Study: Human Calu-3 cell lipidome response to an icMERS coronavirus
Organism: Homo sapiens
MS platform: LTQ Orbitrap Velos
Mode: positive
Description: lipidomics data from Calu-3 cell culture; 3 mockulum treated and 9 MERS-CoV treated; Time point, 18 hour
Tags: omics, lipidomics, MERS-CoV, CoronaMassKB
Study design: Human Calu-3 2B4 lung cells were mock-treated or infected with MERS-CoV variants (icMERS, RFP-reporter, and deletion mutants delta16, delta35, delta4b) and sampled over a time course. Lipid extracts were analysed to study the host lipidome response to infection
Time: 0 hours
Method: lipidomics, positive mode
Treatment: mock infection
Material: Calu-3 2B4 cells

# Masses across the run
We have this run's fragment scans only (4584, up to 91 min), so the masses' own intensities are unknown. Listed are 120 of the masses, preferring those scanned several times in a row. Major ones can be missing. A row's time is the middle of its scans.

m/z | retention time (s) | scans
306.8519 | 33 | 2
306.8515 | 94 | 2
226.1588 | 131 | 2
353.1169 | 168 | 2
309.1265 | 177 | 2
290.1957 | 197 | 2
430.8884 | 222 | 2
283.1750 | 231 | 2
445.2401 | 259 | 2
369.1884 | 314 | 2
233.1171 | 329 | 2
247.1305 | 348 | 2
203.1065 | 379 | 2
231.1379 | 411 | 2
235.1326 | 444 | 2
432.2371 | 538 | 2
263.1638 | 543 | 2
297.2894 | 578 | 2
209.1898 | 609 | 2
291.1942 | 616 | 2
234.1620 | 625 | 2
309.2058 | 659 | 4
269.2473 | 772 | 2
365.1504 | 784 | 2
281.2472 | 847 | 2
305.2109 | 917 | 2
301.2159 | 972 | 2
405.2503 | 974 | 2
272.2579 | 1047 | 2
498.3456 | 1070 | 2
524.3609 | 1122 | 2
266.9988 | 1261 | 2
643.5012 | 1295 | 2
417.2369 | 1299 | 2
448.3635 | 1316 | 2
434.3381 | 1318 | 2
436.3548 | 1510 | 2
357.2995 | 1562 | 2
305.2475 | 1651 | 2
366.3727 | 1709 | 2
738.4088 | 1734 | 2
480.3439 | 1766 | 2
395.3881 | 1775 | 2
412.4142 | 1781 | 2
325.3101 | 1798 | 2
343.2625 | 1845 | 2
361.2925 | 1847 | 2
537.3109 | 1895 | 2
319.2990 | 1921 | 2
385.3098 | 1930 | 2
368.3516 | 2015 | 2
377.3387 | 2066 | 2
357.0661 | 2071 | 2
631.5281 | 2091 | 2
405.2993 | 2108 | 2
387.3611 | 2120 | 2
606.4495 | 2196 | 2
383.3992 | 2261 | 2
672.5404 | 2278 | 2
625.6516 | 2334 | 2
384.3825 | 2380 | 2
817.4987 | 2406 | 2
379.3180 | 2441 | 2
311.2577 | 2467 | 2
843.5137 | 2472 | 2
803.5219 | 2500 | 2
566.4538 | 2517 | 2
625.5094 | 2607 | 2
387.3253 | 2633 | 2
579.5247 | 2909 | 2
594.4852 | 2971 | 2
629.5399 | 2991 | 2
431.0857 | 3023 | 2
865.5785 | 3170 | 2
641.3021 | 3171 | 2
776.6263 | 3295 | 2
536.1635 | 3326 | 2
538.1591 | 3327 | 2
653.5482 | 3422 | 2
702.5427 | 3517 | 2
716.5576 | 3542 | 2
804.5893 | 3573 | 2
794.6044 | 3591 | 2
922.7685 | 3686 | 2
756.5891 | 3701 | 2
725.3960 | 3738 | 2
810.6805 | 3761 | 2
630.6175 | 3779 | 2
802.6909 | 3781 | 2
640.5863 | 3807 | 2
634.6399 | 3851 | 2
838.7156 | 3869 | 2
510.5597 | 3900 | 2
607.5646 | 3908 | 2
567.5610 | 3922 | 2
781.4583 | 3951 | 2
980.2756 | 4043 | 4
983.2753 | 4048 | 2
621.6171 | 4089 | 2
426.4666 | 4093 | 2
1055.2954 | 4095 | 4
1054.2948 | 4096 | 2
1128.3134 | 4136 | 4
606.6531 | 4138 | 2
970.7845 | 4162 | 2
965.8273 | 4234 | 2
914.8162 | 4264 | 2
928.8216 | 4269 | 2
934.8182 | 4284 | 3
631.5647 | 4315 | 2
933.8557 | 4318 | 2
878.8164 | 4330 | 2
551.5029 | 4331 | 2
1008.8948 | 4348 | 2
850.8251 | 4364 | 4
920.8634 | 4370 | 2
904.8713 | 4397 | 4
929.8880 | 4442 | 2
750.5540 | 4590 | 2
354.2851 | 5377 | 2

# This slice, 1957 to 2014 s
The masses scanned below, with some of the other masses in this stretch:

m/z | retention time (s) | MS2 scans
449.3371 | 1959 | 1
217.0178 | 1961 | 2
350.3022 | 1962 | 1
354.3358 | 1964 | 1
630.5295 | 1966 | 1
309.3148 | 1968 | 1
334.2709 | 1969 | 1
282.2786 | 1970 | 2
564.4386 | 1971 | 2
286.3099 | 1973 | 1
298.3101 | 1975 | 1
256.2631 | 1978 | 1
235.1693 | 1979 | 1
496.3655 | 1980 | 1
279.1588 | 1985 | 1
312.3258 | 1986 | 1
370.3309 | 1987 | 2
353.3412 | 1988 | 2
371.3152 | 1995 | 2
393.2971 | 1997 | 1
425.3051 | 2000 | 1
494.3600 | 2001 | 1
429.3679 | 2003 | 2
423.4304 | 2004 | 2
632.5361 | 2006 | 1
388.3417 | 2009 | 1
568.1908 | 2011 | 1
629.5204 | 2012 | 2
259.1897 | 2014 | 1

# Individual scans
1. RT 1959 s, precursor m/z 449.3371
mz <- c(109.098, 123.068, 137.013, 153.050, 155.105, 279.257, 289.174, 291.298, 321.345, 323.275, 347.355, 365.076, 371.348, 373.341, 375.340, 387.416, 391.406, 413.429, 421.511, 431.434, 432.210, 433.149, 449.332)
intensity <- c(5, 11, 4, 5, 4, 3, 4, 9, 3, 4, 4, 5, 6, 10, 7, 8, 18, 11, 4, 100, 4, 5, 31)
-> Best ion formula, uncertain: C26H45N2O4+. A better scan would help confirm this. Some main peaks are unassigned, so the spectrum may be mixed.

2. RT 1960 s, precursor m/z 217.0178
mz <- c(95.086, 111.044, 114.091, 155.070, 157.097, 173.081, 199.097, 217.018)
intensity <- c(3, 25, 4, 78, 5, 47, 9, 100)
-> By mass alone: 111.044 C6H7O2+.

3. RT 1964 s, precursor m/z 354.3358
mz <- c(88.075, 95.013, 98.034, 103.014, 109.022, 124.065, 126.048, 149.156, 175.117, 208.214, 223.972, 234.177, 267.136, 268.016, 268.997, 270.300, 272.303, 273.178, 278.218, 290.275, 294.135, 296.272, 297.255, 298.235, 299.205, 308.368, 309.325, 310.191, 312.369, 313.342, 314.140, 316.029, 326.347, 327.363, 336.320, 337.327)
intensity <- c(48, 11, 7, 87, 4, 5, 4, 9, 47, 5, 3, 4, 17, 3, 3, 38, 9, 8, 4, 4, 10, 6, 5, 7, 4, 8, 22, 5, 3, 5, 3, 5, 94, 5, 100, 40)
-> Best ion formula, uncertain: C22H44NO2+.

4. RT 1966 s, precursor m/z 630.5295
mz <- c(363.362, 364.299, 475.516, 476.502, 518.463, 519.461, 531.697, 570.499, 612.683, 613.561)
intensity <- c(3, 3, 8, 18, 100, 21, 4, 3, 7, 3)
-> Reads as inorganic or metal-containing ion. A better scan would help confirm this. (p = 0.78)

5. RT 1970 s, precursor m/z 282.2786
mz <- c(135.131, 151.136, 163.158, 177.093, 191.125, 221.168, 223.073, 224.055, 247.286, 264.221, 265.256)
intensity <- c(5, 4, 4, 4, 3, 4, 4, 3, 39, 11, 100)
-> Best ion formula, uncertain: C18H36NO+. Some main peaks are unassigned, so the spectrum may be mixed.

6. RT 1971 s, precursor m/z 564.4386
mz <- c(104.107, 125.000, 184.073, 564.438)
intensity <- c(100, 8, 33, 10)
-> Ion C30H63NO6P+, likely [M+H]+ of C30H62NO6P; structure open. (p = 0.93). Likely class: Glycerophospholipids.
Peak assignments:
- 104.107: C5H14NO+
- 125.000: C2H6O4P+
- 184.073: C5H15NO4P+
- 564.438: C30H63NO6P+ precursor

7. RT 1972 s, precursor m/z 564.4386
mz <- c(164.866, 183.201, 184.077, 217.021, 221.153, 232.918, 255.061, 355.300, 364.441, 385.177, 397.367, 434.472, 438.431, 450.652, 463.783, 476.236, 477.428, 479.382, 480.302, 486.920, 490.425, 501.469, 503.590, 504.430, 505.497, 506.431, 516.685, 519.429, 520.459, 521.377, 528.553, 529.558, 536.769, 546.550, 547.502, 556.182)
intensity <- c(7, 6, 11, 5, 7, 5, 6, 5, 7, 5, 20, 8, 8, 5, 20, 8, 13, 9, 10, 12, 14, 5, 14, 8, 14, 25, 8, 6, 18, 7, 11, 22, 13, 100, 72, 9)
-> Composition C30H63NO6P+; not identified further. A better scan would help confirm this. Some main peaks are unassigned, so the spectrum may be mixed.

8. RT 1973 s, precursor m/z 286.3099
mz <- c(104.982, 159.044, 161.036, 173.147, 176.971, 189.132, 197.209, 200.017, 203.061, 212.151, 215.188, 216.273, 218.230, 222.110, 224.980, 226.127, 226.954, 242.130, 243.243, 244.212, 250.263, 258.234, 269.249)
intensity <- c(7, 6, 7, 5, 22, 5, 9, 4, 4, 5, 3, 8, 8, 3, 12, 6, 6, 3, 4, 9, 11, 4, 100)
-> Best ion formula, uncertain: C18H40NO+. Some main peaks are unassigned, so the spectrum may be mixed.

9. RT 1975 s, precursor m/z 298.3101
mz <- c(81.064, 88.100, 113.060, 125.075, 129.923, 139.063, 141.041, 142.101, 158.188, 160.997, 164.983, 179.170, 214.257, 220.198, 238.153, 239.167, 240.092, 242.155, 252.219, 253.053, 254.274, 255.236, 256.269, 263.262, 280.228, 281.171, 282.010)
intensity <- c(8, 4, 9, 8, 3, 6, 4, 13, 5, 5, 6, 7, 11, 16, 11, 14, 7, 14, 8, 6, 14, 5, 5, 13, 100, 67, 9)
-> Best ion formula, uncertain: C19H40NO+.

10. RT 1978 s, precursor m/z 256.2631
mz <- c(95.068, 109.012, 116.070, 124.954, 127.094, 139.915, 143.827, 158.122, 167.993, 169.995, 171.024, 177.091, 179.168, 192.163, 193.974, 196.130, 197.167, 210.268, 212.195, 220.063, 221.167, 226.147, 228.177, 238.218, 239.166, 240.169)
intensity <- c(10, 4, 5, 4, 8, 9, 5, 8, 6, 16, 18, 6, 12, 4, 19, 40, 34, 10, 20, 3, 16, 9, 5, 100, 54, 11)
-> Best ion formula, uncertain: C16H34NO+. Some main peaks are unassigned, so the spectrum may be mixed.

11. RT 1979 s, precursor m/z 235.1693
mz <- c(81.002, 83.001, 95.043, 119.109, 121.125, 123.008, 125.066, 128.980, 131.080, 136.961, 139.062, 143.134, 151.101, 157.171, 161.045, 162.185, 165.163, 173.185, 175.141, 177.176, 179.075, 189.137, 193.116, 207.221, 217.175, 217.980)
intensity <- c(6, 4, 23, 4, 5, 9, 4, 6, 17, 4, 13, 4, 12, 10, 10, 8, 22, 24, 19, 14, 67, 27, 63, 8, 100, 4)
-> Best ion formula, uncertain: C15H23O2+. A better scan would help confirm this. Some main peaks are unassigned, so the spectrum may be mixed.

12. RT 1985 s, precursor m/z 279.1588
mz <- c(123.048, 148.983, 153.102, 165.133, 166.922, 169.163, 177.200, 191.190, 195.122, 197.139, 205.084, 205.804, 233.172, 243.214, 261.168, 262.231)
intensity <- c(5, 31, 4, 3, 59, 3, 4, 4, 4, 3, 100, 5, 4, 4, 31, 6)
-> Composition C16H23O4+; not identified further. A better scan would help confirm this. Some main peaks are unassigned, so the spectrum may be mixed.

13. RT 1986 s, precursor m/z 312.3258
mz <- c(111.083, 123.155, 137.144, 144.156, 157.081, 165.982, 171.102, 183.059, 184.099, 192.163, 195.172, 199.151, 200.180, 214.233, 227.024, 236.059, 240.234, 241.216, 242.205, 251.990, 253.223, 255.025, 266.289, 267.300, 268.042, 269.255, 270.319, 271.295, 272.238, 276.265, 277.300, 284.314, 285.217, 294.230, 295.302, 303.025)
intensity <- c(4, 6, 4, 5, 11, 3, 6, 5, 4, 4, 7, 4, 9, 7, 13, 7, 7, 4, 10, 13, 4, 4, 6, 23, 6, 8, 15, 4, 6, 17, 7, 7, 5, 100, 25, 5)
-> Best ion formula, uncertain: C20H42NO+. Some main peaks are unassigned, so the spectrum may be mixed.

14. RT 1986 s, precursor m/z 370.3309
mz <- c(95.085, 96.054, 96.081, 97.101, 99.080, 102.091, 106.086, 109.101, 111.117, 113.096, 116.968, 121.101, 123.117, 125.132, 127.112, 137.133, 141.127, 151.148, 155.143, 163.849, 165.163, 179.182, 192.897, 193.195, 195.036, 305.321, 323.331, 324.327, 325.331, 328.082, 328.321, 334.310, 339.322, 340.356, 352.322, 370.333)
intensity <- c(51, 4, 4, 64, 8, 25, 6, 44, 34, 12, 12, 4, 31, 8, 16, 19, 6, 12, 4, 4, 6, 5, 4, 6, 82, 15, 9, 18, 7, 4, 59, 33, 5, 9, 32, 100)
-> Ion C22H44NO3+, likely [M+H]+ of C22H43NO3; structure open. (p = 0.90).
Possible structures for C22H43NO3 [M+H]+ (probability):
- 2-acetamidoicosanoic acid, CCCCCCCCCCCCCCCCCCC(NC(C)=O)C(=O)O: 19%
- something else: 81%
Peak assignments:
- 95.085: C7H11+
- 96.081: C6H10N+
- 97.101: C7H13+
- 99.080: C6H11O+
- 102.091: C5H12NO+
- 106.086: C4H12NO2+
- 109.101: C8H13+
- 111.117: C8H15+
- 113.096: C7H13O+
- 121.101: C9H13+
- 123.117: C9H15+
- 125.132: C9H17+
- 127.112: C8H15O+
- 137.133: C10H17+
- 141.127: C9H17O+
- 151.148: C11H19+
- 155.143: C10H19O+
- 165.163: C12H21+
- 193.195: C14H25+
- 324.327: C21H42NO+ (loss of CH2O2)
- 328.321: C20H42NO2+ (loss of C2H2O)
- 334.310: C22H40NO+ (loss of 2 H2O)
- 370.333: C22H44NO3+ precursor

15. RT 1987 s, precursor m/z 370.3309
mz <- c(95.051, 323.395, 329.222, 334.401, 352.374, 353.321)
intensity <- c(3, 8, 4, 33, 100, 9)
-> Composition C22H44NO3+; not identified further. A better scan would help confirm this. Some main peaks are unassigned, so the spectrum may be mixed.

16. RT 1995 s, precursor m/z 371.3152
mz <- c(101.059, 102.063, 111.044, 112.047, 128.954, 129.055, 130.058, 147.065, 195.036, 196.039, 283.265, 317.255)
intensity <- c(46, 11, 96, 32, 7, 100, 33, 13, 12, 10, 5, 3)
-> [M+H]+ of C22H42O4; best candidate, uncertain: Di(2-ethylhexyl) adipate, CCCCC(CC)COC(=O)CCCCC(=O)OCC(CC)CCCC. (p = 0.70).
Possible structures for C22H42O4 [M+H]+ (probability):
- Di(2-ethylhexyl) adipate, CCCCC(CC)COC(=O)CCCCC(=O)OCC(CC)CCCC: 70%
- Dioctyl adipate, CCCCCCCCOC(=O)CCCCC(=O)OCCCCCCCC: 8%
- something else: 22%
Peak assignments:
- 101.059: C5H9O2+
- 111.044: C6H7O2+
- 129.055: C6H9O3+
- 147.065: C6H11O4+

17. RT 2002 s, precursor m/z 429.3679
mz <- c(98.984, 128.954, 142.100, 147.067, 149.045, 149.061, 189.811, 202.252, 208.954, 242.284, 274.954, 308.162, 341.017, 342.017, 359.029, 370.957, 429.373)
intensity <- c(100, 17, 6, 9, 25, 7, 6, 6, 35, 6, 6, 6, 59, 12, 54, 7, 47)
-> Reads as siloxane background ion. (p = 0.95)

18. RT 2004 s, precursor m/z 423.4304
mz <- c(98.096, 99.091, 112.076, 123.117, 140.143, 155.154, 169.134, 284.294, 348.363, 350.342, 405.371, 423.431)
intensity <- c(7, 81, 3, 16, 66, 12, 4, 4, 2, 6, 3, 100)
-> Tentatively N-(2,2,6,6-tetramethylpiperidin-4-yl)octadecanamide, CCCCCCCCCCCCCCCCCC(=O)NC1CC(C)(C)NC(C)(C)C1 or a related isomer (C27H54N2O, [M+H]+). (p = 0.65).
Peak assignments:
- 98.096: C6H12N+
- 99.091: C5H11N2+
- 123.117: C9H15+
- 140.143: C9H18N+
- 155.154: C9H19N2+
- 169.134: C9H17N2O+
- 284.294: C18H38NO+
- 350.342: C23H44NO+ (loss of C4H11N)
- 423.431: C27H55N2O+ precursor

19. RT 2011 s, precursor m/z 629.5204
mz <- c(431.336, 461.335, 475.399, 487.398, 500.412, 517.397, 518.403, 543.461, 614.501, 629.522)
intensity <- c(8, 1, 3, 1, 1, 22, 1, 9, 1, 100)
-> Formula candidates: C34H69N4O6+ 0.09.

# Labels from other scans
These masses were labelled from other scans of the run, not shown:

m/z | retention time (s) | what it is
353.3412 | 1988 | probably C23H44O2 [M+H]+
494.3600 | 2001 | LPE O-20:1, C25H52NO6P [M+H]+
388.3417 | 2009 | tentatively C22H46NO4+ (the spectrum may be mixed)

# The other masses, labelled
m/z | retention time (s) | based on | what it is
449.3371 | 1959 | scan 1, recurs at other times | tentatively C26H45N2O4+ (the spectrum may be mixed) (perhaps background, or a peak's tail)
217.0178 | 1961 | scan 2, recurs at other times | unlabelled (perhaps background, or a peak's tail)
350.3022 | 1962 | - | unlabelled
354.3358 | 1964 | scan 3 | tentatively C22H44NO2+
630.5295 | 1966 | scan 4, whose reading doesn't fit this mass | unlabelled
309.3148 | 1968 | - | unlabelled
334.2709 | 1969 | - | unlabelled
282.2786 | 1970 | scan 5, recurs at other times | tentatively C18H36NO+ (the spectrum may be mixed) (perhaps background, or a peak's tail)
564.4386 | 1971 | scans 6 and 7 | probably C30H62NO6P [M+H]+
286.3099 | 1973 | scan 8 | tentatively C18H40NO+ (the spectrum may be mixed)
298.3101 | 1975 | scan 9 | tentatively C19H40NO+
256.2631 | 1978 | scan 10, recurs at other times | tentatively C16H34NO+ (the spectrum may be mixed) (perhaps background, or a peak's tail)
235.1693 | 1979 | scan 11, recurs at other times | tentatively C15H23O2+ (the spectrum may be mixed) (perhaps background, or a peak's tail)
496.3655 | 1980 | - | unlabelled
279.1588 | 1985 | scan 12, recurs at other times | probably C16H23O4+ (the spectrum may be mixed) (perhaps background, or a peak's tail)
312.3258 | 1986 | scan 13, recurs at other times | tentatively C20H42NO+ (the spectrum may be mixed) (perhaps background, or a peak's tail)
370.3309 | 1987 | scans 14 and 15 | probably C22H43NO3 [M+H]+
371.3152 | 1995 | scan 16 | tentatively Di(2-ethylhexyl) adipate, C22H42O4 [M+H]+, usually a lab contaminant
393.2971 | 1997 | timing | probably [M+Na]+ of the molecule that gives 371.3152 (tentatively Di(2-ethylhexyl) adipate), usually a lab contaminant
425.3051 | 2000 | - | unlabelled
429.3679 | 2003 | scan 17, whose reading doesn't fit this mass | unlabelled
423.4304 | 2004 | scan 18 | tentatively N-(2,2,6,6-tetramethylpiperidin-4-yl)octadecanamide or an isomer, C27H54N2O [M+H]+, usually a lab contaminant
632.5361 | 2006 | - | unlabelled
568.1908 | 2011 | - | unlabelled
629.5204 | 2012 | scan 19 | unlabelled
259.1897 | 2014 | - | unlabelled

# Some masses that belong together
- At 1995 s, 2 masses probably come from one molecule, tentatively Di(2-ethylhexyl) adipate (C22H42O4), usually a lab contaminant: 371.3152 [M+H]+ and 393.2971 [M+Na]+.